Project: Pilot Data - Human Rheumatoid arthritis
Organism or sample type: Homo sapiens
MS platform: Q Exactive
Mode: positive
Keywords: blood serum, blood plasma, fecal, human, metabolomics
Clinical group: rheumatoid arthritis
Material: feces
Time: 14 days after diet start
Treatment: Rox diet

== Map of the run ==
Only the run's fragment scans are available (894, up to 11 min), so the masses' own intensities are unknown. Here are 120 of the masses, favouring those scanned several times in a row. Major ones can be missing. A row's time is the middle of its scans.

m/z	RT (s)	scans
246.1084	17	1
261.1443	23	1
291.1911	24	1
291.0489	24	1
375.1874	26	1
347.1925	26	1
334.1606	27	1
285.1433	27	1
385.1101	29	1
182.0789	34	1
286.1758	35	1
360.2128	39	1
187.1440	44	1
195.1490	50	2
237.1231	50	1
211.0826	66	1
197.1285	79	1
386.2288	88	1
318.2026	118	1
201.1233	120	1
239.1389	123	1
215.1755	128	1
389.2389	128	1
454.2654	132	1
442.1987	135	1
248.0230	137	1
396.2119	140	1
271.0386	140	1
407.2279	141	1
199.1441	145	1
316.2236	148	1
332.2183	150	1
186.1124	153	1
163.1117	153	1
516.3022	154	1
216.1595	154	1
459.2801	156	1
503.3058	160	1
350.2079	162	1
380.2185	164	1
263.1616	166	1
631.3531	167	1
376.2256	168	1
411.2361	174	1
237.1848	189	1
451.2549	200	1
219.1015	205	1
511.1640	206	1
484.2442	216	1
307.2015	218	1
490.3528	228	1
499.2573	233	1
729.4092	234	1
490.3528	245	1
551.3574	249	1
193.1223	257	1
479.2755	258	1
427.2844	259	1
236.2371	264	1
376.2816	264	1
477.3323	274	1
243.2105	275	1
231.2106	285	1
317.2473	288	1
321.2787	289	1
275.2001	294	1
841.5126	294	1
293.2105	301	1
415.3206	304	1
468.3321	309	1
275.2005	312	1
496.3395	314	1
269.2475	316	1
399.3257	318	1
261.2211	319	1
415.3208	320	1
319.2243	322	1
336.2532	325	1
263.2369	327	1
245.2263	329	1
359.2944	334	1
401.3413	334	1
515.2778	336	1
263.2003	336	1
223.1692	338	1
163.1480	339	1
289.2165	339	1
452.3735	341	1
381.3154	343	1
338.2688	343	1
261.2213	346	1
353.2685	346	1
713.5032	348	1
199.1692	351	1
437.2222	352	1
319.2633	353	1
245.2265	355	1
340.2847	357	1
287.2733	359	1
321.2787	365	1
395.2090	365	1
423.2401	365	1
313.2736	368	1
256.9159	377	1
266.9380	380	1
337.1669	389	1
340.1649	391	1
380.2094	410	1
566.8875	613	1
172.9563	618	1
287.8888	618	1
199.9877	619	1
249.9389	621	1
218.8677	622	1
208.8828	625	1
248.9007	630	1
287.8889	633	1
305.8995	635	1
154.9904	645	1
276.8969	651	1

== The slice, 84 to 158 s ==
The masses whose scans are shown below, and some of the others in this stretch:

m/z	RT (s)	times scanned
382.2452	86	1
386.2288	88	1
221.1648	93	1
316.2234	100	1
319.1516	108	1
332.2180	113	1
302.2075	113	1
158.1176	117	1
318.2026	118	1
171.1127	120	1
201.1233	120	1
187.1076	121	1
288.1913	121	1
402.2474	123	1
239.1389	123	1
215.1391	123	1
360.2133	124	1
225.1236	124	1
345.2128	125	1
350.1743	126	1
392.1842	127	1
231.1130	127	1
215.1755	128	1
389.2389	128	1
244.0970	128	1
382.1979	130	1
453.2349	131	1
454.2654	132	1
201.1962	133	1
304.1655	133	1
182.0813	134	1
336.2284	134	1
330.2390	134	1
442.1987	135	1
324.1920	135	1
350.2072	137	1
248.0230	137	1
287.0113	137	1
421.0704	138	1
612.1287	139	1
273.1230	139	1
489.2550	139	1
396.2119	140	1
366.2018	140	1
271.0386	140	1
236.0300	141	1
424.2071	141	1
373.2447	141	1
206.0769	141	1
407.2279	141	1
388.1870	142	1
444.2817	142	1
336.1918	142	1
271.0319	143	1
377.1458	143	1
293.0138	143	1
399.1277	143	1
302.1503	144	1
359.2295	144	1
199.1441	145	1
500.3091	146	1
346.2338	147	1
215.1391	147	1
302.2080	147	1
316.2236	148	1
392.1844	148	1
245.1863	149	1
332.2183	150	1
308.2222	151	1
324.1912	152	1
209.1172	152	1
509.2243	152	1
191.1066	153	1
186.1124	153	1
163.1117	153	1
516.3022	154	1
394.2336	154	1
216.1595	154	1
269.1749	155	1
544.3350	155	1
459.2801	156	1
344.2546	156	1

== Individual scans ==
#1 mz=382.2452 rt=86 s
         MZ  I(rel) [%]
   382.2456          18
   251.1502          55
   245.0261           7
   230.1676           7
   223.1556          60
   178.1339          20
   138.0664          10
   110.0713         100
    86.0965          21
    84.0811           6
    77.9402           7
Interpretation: Likely formula C18H31N5O4 ([M+H]+, ion C18H32N5O4+). Likely class: Polypeptides.
Peak assignments:
  382.2456 = C18H32N5O4+ precursor
  251.1502 = C12H19N4O2+
  223.1556 = C11H19N4O+
  178.1339 = C10H16N3+
  138.0664 = C6H8N3O+
  110.0713 = C5H8N3+
  86.0965 = C5H12N+
  84.0811 = C5H10N+
Chance of each structure for C18H31N5O4 [M+H]+:
  CC(C)CC(NC(=O)C(CC(C)C)NC(=O)C(N)Cc1cnc[nH]1)C(=O)O: 0.16
  CCC(C)C(NC(=O)C(CC(C)C)NC(=O)C(N)Cc1cnc[nH]1)C(=O)O: 0.08
  CCC(C)C(NC(=O)C(NC(=O)C(N)Cc1cnc[nH]1)C(C)CC)C(=O)O: 0.08
  CCC(C)C(NC(=O)C(N)Cc1cnc[nH]1)C(=O)NC(CC(C)C)C(=O)O: 0.06
  none of these: 0.62

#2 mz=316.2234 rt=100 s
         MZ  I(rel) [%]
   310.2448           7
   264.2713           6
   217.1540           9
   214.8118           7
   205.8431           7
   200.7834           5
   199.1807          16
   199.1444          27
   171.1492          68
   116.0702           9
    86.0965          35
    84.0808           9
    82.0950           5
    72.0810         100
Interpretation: Tentatively CC(C)C(N)C(=O)NC(C(=O)NC(C(=O)O)C(C)C)C(C)C or a related isomer (C15H29N3O4, [M+H]+). Likely class: Polypeptides.
Peak assignments:
  217.1540 = C10H21N2O3+
  199.1807 = C11H23N2O+
  199.1444 = C10H19N2O2+
  171.1492 = C9H19N2O+
  116.0702 = C5H10NO2+
  86.0965 = C5H12N+
  84.0808 = C5H10N+
  72.0810 = C4H10N+

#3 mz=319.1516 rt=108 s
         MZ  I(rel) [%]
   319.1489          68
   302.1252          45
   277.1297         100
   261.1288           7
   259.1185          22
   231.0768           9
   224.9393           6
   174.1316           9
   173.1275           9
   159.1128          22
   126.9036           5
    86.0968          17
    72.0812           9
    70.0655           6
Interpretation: Neutral losses: NH3 to 302.1252. Ranked ion formulas (unconfirmed): C14H19N6O3+ 0.84; C14H27N2O2S2+ 0.08. If right, neutral C14H18N6O3, [M+H]+. Under C14H19N6O3+: assigned ions: 302.1252 C14H16N5O3+, 277.1297 C13H17N4O3+, 259.1185 C13H15N4O2+, 231.0768 C12H11N2O3+, 159.1128 C7H15N2O2+, 86.0968 C5H12N+, 72.0812 C4H10N+, 70.0655 C4H8N+.

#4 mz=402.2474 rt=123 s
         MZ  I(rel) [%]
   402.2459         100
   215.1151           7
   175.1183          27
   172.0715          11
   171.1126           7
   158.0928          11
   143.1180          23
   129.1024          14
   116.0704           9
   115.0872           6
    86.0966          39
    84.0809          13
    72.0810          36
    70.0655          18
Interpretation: Tentatively asparagylisoleucylarginine, CCC(C)C(NC(=O)C(N)CC(N)=O)C(=O)NC(CCCN=C(N)N)C(=O)O or a related isomer (C16H31N7O5, [M+H]+). Likely class: Polypeptides.
Peak assignments:
  402.2459 = C16H32N7O5+ precursor
  175.1183 = C6H15N4O2+
  172.0715 = C6H10N3O3+
  171.1126 = C8H15N2O2+
  158.0928 = C6H12N3O2+
  143.1180 = C7H15N2O+
  129.1024 = C6H13N2O+
  116.0704 = C5H10NO2+
  115.0872 = C5H11N2O+
  86.0966 = C5H12N+
  84.0809 = C5H10N+
  72.0810 = C4H10N+
  70.0655 = C4H8N+

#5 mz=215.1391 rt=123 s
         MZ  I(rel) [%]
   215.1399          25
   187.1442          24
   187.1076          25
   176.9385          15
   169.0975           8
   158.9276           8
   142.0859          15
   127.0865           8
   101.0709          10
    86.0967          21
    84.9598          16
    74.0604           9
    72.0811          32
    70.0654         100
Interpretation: Likely formula C10H18N2O3 ([M+H]+, ion C10H19N2O3+). Likely class: Carboxylic acids and derivatives.
Peak assignments:
  215.1399 = C10H19N2O3+ precursor
  187.1442 = C9H19N2O2+
  187.1076 = C8H15N2O3+
  169.0975 = C8H13N2O2+
  142.0859 = C7H12NO2+
  127.0865 = C6H11N2O+
  101.0709 = C4H9N2O+
  86.0967 = C5H12N+
  74.0604 = C3H8NO+
  72.0811 = C4H10N+
  70.0654 = C4H8N+
Chance of each structure for C10H18N2O3 [M+H]+:
  H-Pro-Val-OH, CC(C)C(NC(=O)C1CCCN1)C(=O)O: 0.13
  none of these: 0.87

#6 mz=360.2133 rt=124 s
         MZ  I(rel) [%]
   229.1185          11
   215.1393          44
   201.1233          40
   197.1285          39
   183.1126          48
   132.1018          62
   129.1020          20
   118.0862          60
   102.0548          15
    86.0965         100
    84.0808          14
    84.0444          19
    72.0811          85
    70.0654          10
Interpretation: Tentatively Glu-Ile-Val, CCC(C)C(NC(=O)C(N)CCC(=O)O)C(=O)NC(C(=O)O)C(C)C or a related isomer (C16H29N3O6, [M+H]+). Likely class: Polypeptides.
Peak assignments:
  229.1185 = C10H17N2O4+
  215.1393 = C10H19N2O3+
  201.1233 = C9H17N2O3+
  197.1285 = C10H17N2O2+
  183.1126 = C9H15N2O2+
  132.1018 = C6H14NO2+
  129.1020 = C6H13N2O+
  118.0862 = C5H12NO2+
  102.0548 = C4H8NO2+
  86.0965 = C5H12N+
  84.0808 = C5H10N+
  84.0444 = C4H6NO+
  72.0811 = C4H10N+
  70.0654 = C4H8N+
Chance of each structure for C16H29N3O6 [M+H]+:
  Glu-Ile-Val, CCC(C)C(NC(=O)C(N)CCC(=O)O)C(=O)NC(C(=O)O)C(C)C: 0.34
  Glu-Leu-Val, CC(C)CC(NC(=O)C(N)CCC(=O)O)C(=O)NC(C(=O)O)C(C)C: 0.09
  none of these: 0.57

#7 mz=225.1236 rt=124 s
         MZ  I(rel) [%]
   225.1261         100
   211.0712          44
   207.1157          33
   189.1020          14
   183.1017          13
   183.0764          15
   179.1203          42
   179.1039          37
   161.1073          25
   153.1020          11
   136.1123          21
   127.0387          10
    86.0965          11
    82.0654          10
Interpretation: Neutral losses: 2 H2O to 189.1020, C3H6 to 183.0764, CH2O2 + H2O to 161.1073. By mass alone: 161.1073 C10H13N2+, 153.1020 C8H13N2O+, 136.1123 C9H14N+, 127.0387 C6H7O3+, 86.0965 C5H12N+, 82.0654 C5H8N+.

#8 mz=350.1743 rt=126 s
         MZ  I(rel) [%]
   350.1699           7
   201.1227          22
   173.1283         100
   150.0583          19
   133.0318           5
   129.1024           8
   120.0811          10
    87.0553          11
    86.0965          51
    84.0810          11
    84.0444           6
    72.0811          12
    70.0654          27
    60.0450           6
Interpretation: Likely formula C14H27N3O5S ([M+H]+, ion C14H28N3O5S+). Likely class: Carboxylic acids and derivatives.
Peak assignments:
  201.1227 = C9H17N2O3+
  173.1283 = C8H17N2O2+
  150.0583 = C5H12NO2S+
  133.0318 = C5H9O2S+
  129.1024 = C6H13N2O+
  120.0811 = C8H10N+
  87.0553 = C3H7N2O+
  86.0965 = C5H12N+
  84.0810 = C5H10N+
  84.0444 = C4H6NO+
  72.0811 = C4H10N+
  70.0654 = C4H8N+
  60.0450 = C2H6NO+

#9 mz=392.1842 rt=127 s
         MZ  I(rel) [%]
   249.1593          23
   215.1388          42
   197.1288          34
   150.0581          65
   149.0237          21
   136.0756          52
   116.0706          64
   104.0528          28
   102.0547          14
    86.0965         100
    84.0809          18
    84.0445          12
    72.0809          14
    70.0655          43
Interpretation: Tentatively Glu-Leu-Met, CSCCC(NC(=O)C(CC(C)C)NC(=O)C(N)CCC(=O)O)C(=O)O or a related isomer (C16H29N3O6S, [M+H]+). Likely class: Polypeptides.
Peak assignments:
  249.1593 = C14H21N2O2+
  215.1388 = C10H19N2O3+
  197.1288 = C10H17N2O2+
  150.0581 = C5H12NO2S+
  149.0237 = C8H5O3+
  136.0756 = C8H10NO+
  116.0706 = C5H10NO2+
  104.0528 = C4H10NS+
  102.0547 = C4H8NO2+
  86.0965 = C5H12N+
  84.0809 = C5H10N+
  84.0445 = C4H6NO+
  72.0809 = C4H10N+
  70.0655 = C4H8N+
Chance of each structure for C16H29N3O6S [M+H]+:
  Glu-Leu-Met, CSCCC(NC(=O)C(CC(C)C)NC(=O)C(N)CCC(=O)O)C(=O)O: 0.41
  none of these: 0.59

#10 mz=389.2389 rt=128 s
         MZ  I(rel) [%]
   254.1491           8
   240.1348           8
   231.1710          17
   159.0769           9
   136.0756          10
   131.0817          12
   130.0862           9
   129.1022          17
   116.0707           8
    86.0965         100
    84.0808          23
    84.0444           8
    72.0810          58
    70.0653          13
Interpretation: Likely formula C17H32N4O6 ([M+H]+, ion C17H33N4O6+).
Peak assignments:
  254.1491 = C12H20N3O3+
  240.1348 = C11H18N3O3+
  231.1710 = C11H23N2O3+
  159.0769 = C6H11N2O3+
  136.0756 = C8H10NO+
  131.0817 = C5H11N2O2+
  130.0862 = C6H12NO2+
  129.1022 = C6H13N2O+
  116.0707 = C5H10NO2+
  86.0965 = C5H12N+
  84.0808 = C5H10N+
  84.0444 = C4H6NO+
  72.0810 = C4H10N+
  70.0653 = C4H8N+

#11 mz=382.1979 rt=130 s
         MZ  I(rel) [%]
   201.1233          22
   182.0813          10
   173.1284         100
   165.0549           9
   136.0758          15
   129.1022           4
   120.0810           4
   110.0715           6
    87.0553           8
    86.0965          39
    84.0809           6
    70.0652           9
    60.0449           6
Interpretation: Likely formula C18H27N3O6 ([M+H]+, ion C18H28N3O6+). Likely class: Polypeptides.
Peak assignments:
  201.1233 = C9H17N2O3+
  182.0813 = C9H12NO3+
  173.1284 = C8H17N2O2+
  165.0549 = C9H9O3+
  136.0758 = C8H10NO+
  129.1022 = C6H13N2O+
  120.0810 = C8H10N+
  110.0715 = C5H8N3+
  87.0553 = C3H7N2O+
  86.0965 = C5H12N+
  84.0809 = C5H10N+
  70.0652 = C4H8N+
  60.0449 = C2H6NO+

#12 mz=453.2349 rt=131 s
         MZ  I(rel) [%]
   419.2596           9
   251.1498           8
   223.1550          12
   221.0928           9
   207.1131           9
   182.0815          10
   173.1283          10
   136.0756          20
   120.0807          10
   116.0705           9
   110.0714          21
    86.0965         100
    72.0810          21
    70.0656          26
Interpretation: By mass alone: 173.1283 C8H17N2O2+, 136.0756 C8H10NO+, 120.0807 C8H10N+, 116.0705 C5H10NO2+, 110.0714 C5H8N3+, 86.0965 C5H12N+, 72.0810 C4H10N+, 70.0656 C4H8N+.

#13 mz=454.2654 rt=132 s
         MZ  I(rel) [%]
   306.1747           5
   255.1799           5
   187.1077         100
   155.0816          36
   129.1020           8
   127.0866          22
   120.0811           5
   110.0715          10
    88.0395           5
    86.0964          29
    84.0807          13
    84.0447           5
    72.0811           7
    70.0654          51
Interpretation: By mass alone: 155.0816 C7H11N2O2+, 129.1020 C6H13N2O+, 127.0866 C6H11N2O+, 120.0811 C8H10N+, 110.0715 C5H8N3+, 88.0395 C3H6NO2+, 86.0964 C5H12N+, 84.0807 C5H10N+, 84.0447 C4H6NO+, 72.0811 C4H10N+, 70.0654 C4H8N+.

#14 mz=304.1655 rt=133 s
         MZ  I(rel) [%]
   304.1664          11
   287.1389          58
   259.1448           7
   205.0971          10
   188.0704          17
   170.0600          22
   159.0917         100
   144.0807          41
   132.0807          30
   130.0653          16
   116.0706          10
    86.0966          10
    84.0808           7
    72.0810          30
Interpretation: Likely tryptophylvaline, CC(C)C(NC(=O)C(N)Cc1c[nH]c2ccccc12)C(=O)O or a close isomer (C16H21N3O3, [M+H]+). Likely class: Carboxylic acids and derivatives.
Peak assignments:
  304.1664 = C16H22N3O3+ precursor
  287.1389 = C16H19N2O3+
  259.1448 = C15H19N2O2+
  205.0971 = C11H13N2O2+
  188.0704 = C11H10NO2+
  170.0600 = C11H8NO+
  159.0917 = C10H11N2+
  144.0807 = C10H10N+
  132.0807 = C9H10N+
  130.0653 = C9H8N+
  116.0706 = C5H10NO2+
  86.0966 = C5H12N+
  84.0808 = C5H10N+
  72.0810 = C4H10N+

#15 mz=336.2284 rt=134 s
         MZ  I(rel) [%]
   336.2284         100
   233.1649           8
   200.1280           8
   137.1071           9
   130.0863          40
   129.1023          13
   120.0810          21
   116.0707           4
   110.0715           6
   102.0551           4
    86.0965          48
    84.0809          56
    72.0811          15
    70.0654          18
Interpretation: Tentative composition C18H30N3O3+. This ion alone may not settle the call.
Peak assignments:
  336.2284 = C18H30N3O3+ precursor
  233.1649 = C14H21N2O+
  200.1280 = C10H18NO3+
  137.1071 = C8H13N2+
  130.0863 = C6H12NO2+
  129.1023 = C6H13N2O+
  120.0810 = C8H10N+
  116.0707 = C5H10NO2+
  110.0715 = C5H8N3+
  102.0551 = C4H8NO2+
  86.0965 = C5H12N+
  84.0809 = C5H10N+
  72.0811 = C4H10N+
  70.0654 = C4H8N+

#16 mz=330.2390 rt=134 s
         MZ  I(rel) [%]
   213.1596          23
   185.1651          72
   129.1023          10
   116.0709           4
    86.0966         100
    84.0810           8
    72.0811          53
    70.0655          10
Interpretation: Likely formula C16H31N3O4 ([M+H]+, ion C16H32N3O4+).
Peak assignments:
  213.1596 = C11H21N2O2+
  185.1651 = C10H21N2O+
  129.1023 = C6H13N2O+
  116.0709 = C5H10NO2+
  86.0966 = C5H12N+
  84.0810 = C5H10N+
  72.0811 = C4H10N+
  70.0655 = C4H8N+
Chance of each structure for C16H31N3O4 [M+H]+:
  Leu-Val-Val, CC(C)CC(N)C(=O)NC(C(=O)NC(C(=O)O)C(C)C)C(C)C: 0.11
  Ile-Val-Val, CCC(C)C(N)C(=O)NC(C(=O)NC(C(=O)O)C(C)C)C(C)C: 0.05
  Val-Ile-Val, CCC(C)C(NC(=O)C(N)C(C)C)C(=O)NC(C(=O)O)C(C)C: 0.05
  Val-Leu-Val, CC(C)CC(NC(=O)C(N)C(C)C)C(=O)NC(C(=O)O)C(C)C: 0.03
  none of these: 0.76

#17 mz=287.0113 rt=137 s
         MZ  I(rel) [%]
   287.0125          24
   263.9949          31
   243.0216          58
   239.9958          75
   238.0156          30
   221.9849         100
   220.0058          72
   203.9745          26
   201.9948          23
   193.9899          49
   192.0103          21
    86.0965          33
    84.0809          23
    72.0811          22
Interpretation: Probably not a sample metabolite as such: iron adduct ion, FeC12H11N2O3+.

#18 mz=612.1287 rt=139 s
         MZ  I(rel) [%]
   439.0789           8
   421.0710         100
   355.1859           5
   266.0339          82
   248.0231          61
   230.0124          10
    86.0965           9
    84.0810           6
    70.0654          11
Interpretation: By mass alone: 86.0965 C5H12N+, 84.0810 C5H10N+, 70.0654 C4H8N+.

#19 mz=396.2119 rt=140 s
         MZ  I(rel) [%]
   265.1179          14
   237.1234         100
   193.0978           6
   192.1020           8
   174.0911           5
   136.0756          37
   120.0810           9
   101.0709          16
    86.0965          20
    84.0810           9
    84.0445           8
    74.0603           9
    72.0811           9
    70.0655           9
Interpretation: Tentatively Thr-Tyr-Ile, CCC(C)C(NC(=O)C(Cc1ccc(O)cc1)NC(=O)C(N)C(C)O)C(=O)O or a related isomer (C19H29N3O6, [M+H]+).
Peak assignments:
  265.1179 = C13H17N2O4+
  237.1234 = C12H17N2O3+
  193.0978 = C10H13N2O2+
  192.1020 = C11H14NO2+
  174.0911 = C11H12NO+
  136.0756 = C8H10NO+
  120.0810 = C8H10N+
  101.0709 = C4H9N2O+
  86.0965 = C5H12N+
  84.0810 = C5H10N+
  84.0445 = C4H6NO+
  74.0603 = C3H8NO+
  72.0811 = C4H10N+
  70.0655 = C4H8N+

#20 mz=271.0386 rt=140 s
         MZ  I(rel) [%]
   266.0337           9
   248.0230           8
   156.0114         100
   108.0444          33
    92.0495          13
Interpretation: Ranked ion formulas (unconfirmed): C10H11N2O5S+ 0.78. If right, neutral C10H10N2O5S, [M+H]+. Under C10H11N2O5S+: peaks explained: 156.0114 C6H6NO2S+, 108.0444 C6H6NO+, 92.0495 C6H6N+.

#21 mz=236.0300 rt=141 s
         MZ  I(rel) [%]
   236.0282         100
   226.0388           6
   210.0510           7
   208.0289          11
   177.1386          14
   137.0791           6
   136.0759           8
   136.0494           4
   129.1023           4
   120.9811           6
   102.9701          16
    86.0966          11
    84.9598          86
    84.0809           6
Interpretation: By mass alone: 84.0809 C5H10N+.

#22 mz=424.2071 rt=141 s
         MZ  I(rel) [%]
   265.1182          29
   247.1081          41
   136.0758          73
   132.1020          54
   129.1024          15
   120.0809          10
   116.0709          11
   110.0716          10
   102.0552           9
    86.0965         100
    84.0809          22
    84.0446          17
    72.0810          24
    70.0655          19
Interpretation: Tentatively Glu-Leu-Tyr, CC(C)CC(NC(=O)C(N)CCC(=O)O)C(=O)NC(Cc1ccc(O)cc1)C(=O)O or a related isomer (C20H29N3O7, [M+H]+). Likely class: Polypeptides.
Peak assignments:
  265.1182 = C13H17N2O4+
  247.1081 = C13H15N2O3+
  136.0758 = C8H10NO+
  132.1020 = C6H14NO2+
  129.1024 = C6H13N2O+
  120.0809 = C8H10N+
  116.0709 = C5H10NO2+
  110.0716 = C5H8N3+
  102.0552 = C4H8NO2+
  86.0965 = C5H12N+
  84.0809 = C5H10N+
  84.0446 = C4H6NO+
  72.0810 = C4H10N+
  70.0655 = C4H8N+

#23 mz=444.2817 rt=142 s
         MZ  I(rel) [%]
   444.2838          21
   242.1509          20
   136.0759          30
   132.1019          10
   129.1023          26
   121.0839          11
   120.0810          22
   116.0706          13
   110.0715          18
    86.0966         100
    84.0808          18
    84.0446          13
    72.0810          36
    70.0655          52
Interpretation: Tentative composition C20H38N5O6+.
Peak assignments:
  444.2838 = C20H38N5O6+ precursor
  242.1509 = C11H20N3O3+
  136.0759 = C8H10NO+
  132.1019 = C6H14NO2+
  129.1023 = C6H13N2O+
  120.0810 = C8H10N+
  116.0706 = C5H10NO2+
  110.0715 = C5H8N3+
  86.0966 = C5H12N+
  84.0808 = C5H10N+
  84.0446 = C4H6NO+
  72.0810 = C4H10N+
  70.0655 = C4H8N+

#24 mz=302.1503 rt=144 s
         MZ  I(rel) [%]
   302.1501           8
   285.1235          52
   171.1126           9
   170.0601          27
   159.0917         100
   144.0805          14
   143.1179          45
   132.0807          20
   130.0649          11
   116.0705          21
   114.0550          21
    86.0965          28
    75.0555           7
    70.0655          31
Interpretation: Likely trp-pro, NC(Cc1c[nH]c2ccccc12)C(=O)N1CCCC1C(=O)O or a close isomer (C16H19N3O3, [M+H]+). Likely class: Carboxylic acids and derivatives.
Peak assignments:
  302.1501 = C16H20N3O3+ precursor
  285.1235 = C16H17N2O3+
  171.1126 = C8H15N2O2+
  170.0601 = C11H8NO+
  159.0917 = C10H11N2+
  144.0805 = C10H10N+
  143.1179 = C7H15N2O+
  132.0807 = C9H10N+
  130.0649 = C9H8N+
  116.0705 = C5H10NO2+
  114.0550 = C5H8NO2+
  86.0965 = C5H12N+
  75.0555 = C2H7N2O+
  70.0655 = C4H8N+

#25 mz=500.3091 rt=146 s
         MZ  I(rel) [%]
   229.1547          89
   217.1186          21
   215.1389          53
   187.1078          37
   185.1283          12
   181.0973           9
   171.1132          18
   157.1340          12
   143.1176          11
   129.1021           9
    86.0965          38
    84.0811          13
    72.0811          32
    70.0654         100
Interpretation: Likely formula C23H41N5O7 ([M+H]+, ion C23H42N5O7+).
Peak assignments:
  229.1547 = C11H21N2O3+
  217.1186 = C9H17N2O4+
  215.1389 = C10H19N2O3+
  187.1078 = C8H15N2O3+
  185.1283 = C9H17N2O2+
  181.0973 = C9H13N2O2+
  171.1132 = C8H15N2O2+
  157.1340 = C8H17N2O+
  143.1176 = C7H15N2O+
  129.1021 = C6H13N2O+
  86.0965 = C5H12N+
  84.0811 = C5H10N+
  72.0811 = C4H10N+
  70.0654 = C4H8N+

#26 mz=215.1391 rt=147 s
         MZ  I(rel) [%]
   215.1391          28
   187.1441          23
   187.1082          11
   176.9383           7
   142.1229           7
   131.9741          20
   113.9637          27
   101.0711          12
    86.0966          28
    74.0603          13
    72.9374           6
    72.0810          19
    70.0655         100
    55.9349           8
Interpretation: Likely formula C10H18N2O3 ([M+H]+, ion C10H19N2O3+).
Peak assignments:
  215.1391 = C10H19N2O3+ precursor
  187.1441 = C9H19N2O2+
  187.1082 = C8H15N2O3+
  142.1229 = C8H16NO+
  101.0711 = C4H9N2O+
  86.0966 = C5H12N+
  74.0603 = C3H8NO+
  72.0810 = C4H10N+
  70.0655 = C4H8N+

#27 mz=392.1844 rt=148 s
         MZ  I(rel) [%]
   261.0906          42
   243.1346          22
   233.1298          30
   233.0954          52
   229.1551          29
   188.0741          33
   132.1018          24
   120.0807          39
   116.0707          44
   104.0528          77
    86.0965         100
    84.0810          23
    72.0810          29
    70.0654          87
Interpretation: Tentatively Met-Glu-Leu, CSCCC(N)C(=O)NC(CCC(=O)O)C(=O)NC(CC(C)C)C(=O)O or a related isomer (C16H29N3O6S, [M+H]+).
Peak assignments:
  261.0906 = C10H17N2O4S+
  243.1346 = C11H19N2O4+
  233.0954 = C9H17N2O3S+
  229.1551 = C11H21N2O3+
  188.0741 = C8H14NO2S+
  132.1018 = C6H14NO2+
  120.0807 = C8H10N+
  116.0707 = C5H10NO2+
  104.0528 = C4H10NS+
  86.0965 = C5H12N+
  84.0810 = C5H10N+
  72.0810 = C4H10N+
  70.0654 = C4H8N+
Chance of each structure for C16H29N3O6S [M+H]+:
  Met-Glu-Leu, CSCCC(N)C(=O)NC(CCC(=O)O)C(=O)NC(CC(C)C)C(=O)O: 0.08
  Met-Glu-Ile, CCC(C)C(NC(=O)C(CCC(=O)O)NC(=O)C(N)CCSC)C(=O)O: 0.06
  none of these: 0.86

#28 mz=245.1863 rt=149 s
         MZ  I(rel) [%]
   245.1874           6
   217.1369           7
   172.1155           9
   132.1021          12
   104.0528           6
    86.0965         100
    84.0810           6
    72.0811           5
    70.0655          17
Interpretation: Tentatively H-Leu-Ile-OH, CCC(C)C(NC(=O)C(N)CC(C)C)C(=O)O or a related isomer (C12H24N2O3, [M+H]+). Likely class: Carboxylic acids and derivatives.
Peak assignments:
  245.1874 = C12H25N2O3+ precursor
  132.1021 = C6H14NO2+
  86.0965 = C5H12N+
  84.0810 = C5H10N+
  72.0811 = C4H10N+
  70.0655 = C4H8N+

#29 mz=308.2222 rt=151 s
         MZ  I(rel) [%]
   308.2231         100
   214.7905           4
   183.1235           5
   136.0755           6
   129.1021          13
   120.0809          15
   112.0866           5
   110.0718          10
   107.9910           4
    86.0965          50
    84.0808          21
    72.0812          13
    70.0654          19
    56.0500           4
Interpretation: Likely formula C18H29NO3 ([M+H]+, ion C18H30NO3+).
Peak assignments:
  308.2231 = C18H30NO3+ precursor
  136.0755 = C8H10NO+
  120.0809 = C8H10N+
  86.0965 = C5H12N+
  84.0808 = C5H10N+
  72.0812 = C4H10N+
  70.0654 = C4H8N+
  56.0500 = C3H6N+
Chance of each structure for C18H29NO3 [M+H]+:
  Amprotropine, CCN(CC)CC(C)(C)COC(=O)C(CO)c1ccccc1: 0.13
  none of these: 0.87

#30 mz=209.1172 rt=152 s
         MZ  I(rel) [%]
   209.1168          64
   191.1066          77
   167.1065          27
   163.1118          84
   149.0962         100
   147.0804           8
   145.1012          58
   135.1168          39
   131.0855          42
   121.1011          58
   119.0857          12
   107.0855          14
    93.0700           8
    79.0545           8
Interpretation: Tentatively 12-hydroxyjasmonic acid, O=C(O)CC1CCC(=O)C1CC=CCCO or a related isomer (C12H18O4, [M+H-H2O]+).
Peak assignments:
  209.1168 = C12H17O3+ precursor
  191.1066 = C12H15O2+
  167.1065 = C10H15O2+
  163.1118 = C11H15O+
  149.0962 = C10H13O+
  147.0804 = C10H11O+
  145.1012 = C11H13+
  135.1168 = C10H15+
  131.0855 = C10H11+
  121.1011 = C9H13+
  119.0857 = C9H11+
  107.0855 = C8H11+
  93.0700 = C7H9+
  79.0545 = C6H7+
Chance of each structure for C12H18O4 [M+H-H2O]+:
  12-hydroxyjasmonic acid, O=C(O)CC1CCC(=O)C1CC=CCCO: 0.22
  4'-hydroxyjasmonic acid, CC(O)C=CCC1C(=O)CCC1CC(=O)O: 0.06
  none of these: 0.72

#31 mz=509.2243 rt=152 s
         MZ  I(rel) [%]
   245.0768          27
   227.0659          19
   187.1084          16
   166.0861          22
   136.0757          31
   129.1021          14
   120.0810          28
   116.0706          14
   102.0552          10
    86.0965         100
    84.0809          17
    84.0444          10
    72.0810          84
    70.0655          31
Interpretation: Likely formula C23H32N4O9 ([M+H]+, ion C23H33N4O9+). Likely class: Polypeptides.
Peak assignments:
  245.0768 = C9H13N2O6+
  227.0659 = C9H11N2O5+
  187.1084 = C8H15N2O3+
  166.0861 = C9H12NO2+
  136.0757 = C8H10NO+
  129.1021 = C6H13N2O+
  120.0810 = C8H10N+
  116.0706 = C5H10NO2+
  102.0552 = C4H8NO2+
  86.0965 = C5H12N+
  84.0809 = C5H10N+
  84.0444 = C4H6NO+
  72.0810 = C4H10N+
  70.0655 = C4H8N+
Chance of each structure for C23H32N4O9 [M+H]+:
  CC(C)C(NC(=O)C(CC(=O)O)NC(=O)C(N)CCC(=O)O)C(=O)NC(Cc1ccccc1)C(=O)O (in silico): 0.17
  none of these: 0.83

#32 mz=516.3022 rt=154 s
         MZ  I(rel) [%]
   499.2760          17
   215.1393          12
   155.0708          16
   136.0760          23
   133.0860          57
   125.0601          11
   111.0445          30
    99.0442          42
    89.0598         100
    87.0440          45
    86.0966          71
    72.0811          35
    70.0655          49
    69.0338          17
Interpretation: Tentative composition C22H46NO12+.
Peak assignments:
  499.2760 = C22H43O12+
  155.0708 = C8H11O3+
  133.0860 = C6H13O3+
  125.0601 = C7H9O2+
  111.0445 = C6H7O2+
  99.0442 = C5H7O2+
  89.0598 = C4H9O2+
  87.0440 = C4H7O2+
  69.0338 = C4H5O+

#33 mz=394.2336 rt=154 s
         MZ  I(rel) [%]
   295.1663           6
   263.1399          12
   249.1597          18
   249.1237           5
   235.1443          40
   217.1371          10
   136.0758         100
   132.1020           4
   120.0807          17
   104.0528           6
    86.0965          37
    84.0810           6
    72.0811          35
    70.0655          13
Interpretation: Likely formula C20H31N3O5 ([M+H]+, ion C20H32N3O5+).
Peak assignments:
  295.1663 = C15H23N2O4+
  263.1399 = C14H19N2O3+
  249.1597 = C14H21N2O2+
  249.1237 = C13H17N2O3+
  235.1443 = C13H19N2O2+
  136.0758 = C8H10NO+
  132.1020 = C6H14NO2+
  120.0807 = C8H10N+
  86.0965 = C5H12N+
  84.0810 = C5H10N+
  72.0811 = C4H10N+
  70.0655 = C4H8N+
Chance of each structure for C20H31N3O5 [M+H]+:
  Tyr-Val-Leu, CC(C)CC(NC(=O)C(NC(=O)C(N)Cc1ccc(O)cc1)C(C)C)C(=O)O: 0.07
  Val-Tyr-Ile, CCC(C)C(NC(=O)C(Cc1ccc(O)cc1)NC(=O)C(N)C(C)C)C(=O)O: 0.03
  none of these: 0.90

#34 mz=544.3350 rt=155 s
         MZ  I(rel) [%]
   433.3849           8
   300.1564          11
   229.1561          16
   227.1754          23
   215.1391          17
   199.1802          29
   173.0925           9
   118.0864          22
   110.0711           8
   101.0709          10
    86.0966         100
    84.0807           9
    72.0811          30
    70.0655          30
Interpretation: By mass alone: 173.0925 C7H13N2O3+, 118.0864 C5H12NO2+, 110.0711 C5H8N3+, 101.0709 C4H9N2O+, 86.0966 C5H12N+, 84.0807 C5H10N+, 72.0811 C4H10N+, 70.0655 C4H8N+.

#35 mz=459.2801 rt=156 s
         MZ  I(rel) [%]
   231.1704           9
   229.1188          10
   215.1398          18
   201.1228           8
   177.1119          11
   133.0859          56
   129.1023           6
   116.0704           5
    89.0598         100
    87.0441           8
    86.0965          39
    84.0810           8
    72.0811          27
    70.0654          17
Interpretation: By mass alone: 133.0859 C6H13O3+, 129.1023 C6H13N2O+, 116.0704 C5H10NO2+, 89.0598 C4H9O2+, 87.0441 C4H7O2+, 86.0965 C5H12N+, 84.0810 C5H10N+, 72.0811 C4H10N+, 70.0654 C4H8N+.

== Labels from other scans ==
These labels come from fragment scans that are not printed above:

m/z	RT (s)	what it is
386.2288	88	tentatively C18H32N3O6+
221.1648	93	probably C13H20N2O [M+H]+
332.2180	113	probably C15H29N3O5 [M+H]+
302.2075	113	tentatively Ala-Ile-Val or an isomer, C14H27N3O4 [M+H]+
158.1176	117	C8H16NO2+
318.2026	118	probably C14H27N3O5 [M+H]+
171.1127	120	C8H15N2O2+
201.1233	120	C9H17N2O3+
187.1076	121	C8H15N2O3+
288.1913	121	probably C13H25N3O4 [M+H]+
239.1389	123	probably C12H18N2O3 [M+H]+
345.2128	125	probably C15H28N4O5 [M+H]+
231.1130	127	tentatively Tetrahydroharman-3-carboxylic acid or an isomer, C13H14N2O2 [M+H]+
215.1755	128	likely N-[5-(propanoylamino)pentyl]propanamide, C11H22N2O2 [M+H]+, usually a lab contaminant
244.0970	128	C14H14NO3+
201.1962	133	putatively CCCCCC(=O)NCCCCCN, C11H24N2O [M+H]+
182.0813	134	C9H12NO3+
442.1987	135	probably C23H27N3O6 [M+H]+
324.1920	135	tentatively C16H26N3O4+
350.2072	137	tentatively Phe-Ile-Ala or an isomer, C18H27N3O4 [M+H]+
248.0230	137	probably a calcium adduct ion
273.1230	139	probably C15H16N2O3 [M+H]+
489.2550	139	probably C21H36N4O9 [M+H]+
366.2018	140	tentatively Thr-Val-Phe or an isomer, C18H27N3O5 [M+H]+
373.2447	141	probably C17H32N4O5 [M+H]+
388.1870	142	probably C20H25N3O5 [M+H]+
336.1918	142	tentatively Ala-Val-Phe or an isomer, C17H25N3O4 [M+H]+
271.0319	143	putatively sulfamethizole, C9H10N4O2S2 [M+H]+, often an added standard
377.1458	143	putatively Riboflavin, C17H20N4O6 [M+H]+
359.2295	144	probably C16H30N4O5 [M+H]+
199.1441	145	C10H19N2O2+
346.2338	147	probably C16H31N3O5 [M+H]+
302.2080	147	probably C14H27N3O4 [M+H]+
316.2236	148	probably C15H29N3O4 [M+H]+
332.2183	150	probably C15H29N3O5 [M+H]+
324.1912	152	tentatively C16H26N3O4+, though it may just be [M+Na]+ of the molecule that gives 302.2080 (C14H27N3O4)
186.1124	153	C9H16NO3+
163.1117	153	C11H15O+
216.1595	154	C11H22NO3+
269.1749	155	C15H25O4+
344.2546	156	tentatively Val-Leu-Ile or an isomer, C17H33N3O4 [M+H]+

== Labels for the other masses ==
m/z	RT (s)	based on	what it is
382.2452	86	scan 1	probably C18H31N5O4 [M+H]+
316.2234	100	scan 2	tentatively CC(C)C(N)C(=O)NC(C(=O)NC(C(=O)O)C(C)C)C(C)C or an isomer, C15H29N3O4 [M+H]+
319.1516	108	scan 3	unknown
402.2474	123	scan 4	tentatively asparagylisoleucylarginine or an isomer, C16H31N7O5 [M+H]+
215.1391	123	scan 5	probably C10H18N2O3 [M+H]+
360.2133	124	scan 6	tentatively Glu-Ile-Val or an isomer, C16H29N3O6 [M+H]+
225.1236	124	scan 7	unknown
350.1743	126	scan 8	probably C14H27N3O5S [M+H]+
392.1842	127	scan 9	tentatively Glu-Leu-Met or an isomer, C16H29N3O6S [M+H]+
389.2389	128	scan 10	probably C17H32N4O6 [M+H]+
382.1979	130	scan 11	probably C18H27N3O6 [M+H]+
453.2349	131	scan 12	unknown
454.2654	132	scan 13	unknown
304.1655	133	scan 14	likely tryptophylvaline or an isomer, C16H21N3O3 [M+H]+
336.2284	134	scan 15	tentatively C18H30N3O3+
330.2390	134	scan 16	probably C16H31N3O4 [M+H]+
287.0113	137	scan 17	probably an iron adduct ion
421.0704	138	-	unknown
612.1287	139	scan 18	unknown
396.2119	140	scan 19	tentatively Thr-Tyr-Ile or an isomer, C19H29N3O6 [M+H]+
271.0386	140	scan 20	unknown
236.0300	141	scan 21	unknown
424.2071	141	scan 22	tentatively Glu-Leu-Tyr or an isomer, C20H29N3O7 [M+H]+
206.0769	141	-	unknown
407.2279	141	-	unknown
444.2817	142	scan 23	tentatively C20H38N5O6+
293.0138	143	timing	probably [M+Na]+ of the molecule that gives 271.0319 (putatively sulfamethizole), often an added standard
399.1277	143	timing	probably [M+Na]+ of the molecule that gives 377.1458 (putatively Riboflavin)
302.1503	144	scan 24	likely trp-pro or an isomer, C16H19N3O3 [M+H]+
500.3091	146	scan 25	probably C23H41N5O7 [M+H]+
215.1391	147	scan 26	probably C10H18N2O3 [M+H]+
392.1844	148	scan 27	tentatively Met-Glu-Leu or an isomer, C16H29N3O6S [M+H]+
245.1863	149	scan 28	tentatively H-Leu-Ile-OH or an isomer, C12H24N2O3 [M+H]+
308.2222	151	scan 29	probably C18H29NO3 [M+H]+
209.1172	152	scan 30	tentatively 12-hydroxyjasmonic acid or an isomer, C12H18O4 [M+H-H2O]+
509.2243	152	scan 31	probably C23H32N4O9 [M+H]+
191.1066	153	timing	probably [M+H-2H2O]+ of the molecule that gives 209.1172 (tentatively 12-hydroxyjasmonic acid or an isomer)
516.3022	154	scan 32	tentatively C22H46NO12+
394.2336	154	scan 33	probably C20H31N3O5 [M+H]+
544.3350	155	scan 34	unknown
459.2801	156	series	probably a PEG-type polymer or detergent, in a series 44.026 Da apart in neutral mass

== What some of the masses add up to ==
- At 143 s, 2 masses probably come from one molecule, putatively sulfamethizole (C9H10N4O2S2), often an added standard: 271.0319 [M+H]+ and 293.0138 [M+Na]+.
- At 143 s, 2 masses probably come from one molecule, putatively Riboflavin (C17H20N4O6): 377.1458 [M+H]+ and 399.1277 [M+Na]+.
- At 152 s, 2 masses probably come from one molecule, tentatively 12-hydroxyjasmonic acid or an isomer (C12H18O4): 209.1172 [M+H-H2O]+ and 191.1066 [M+H-2H2O]+.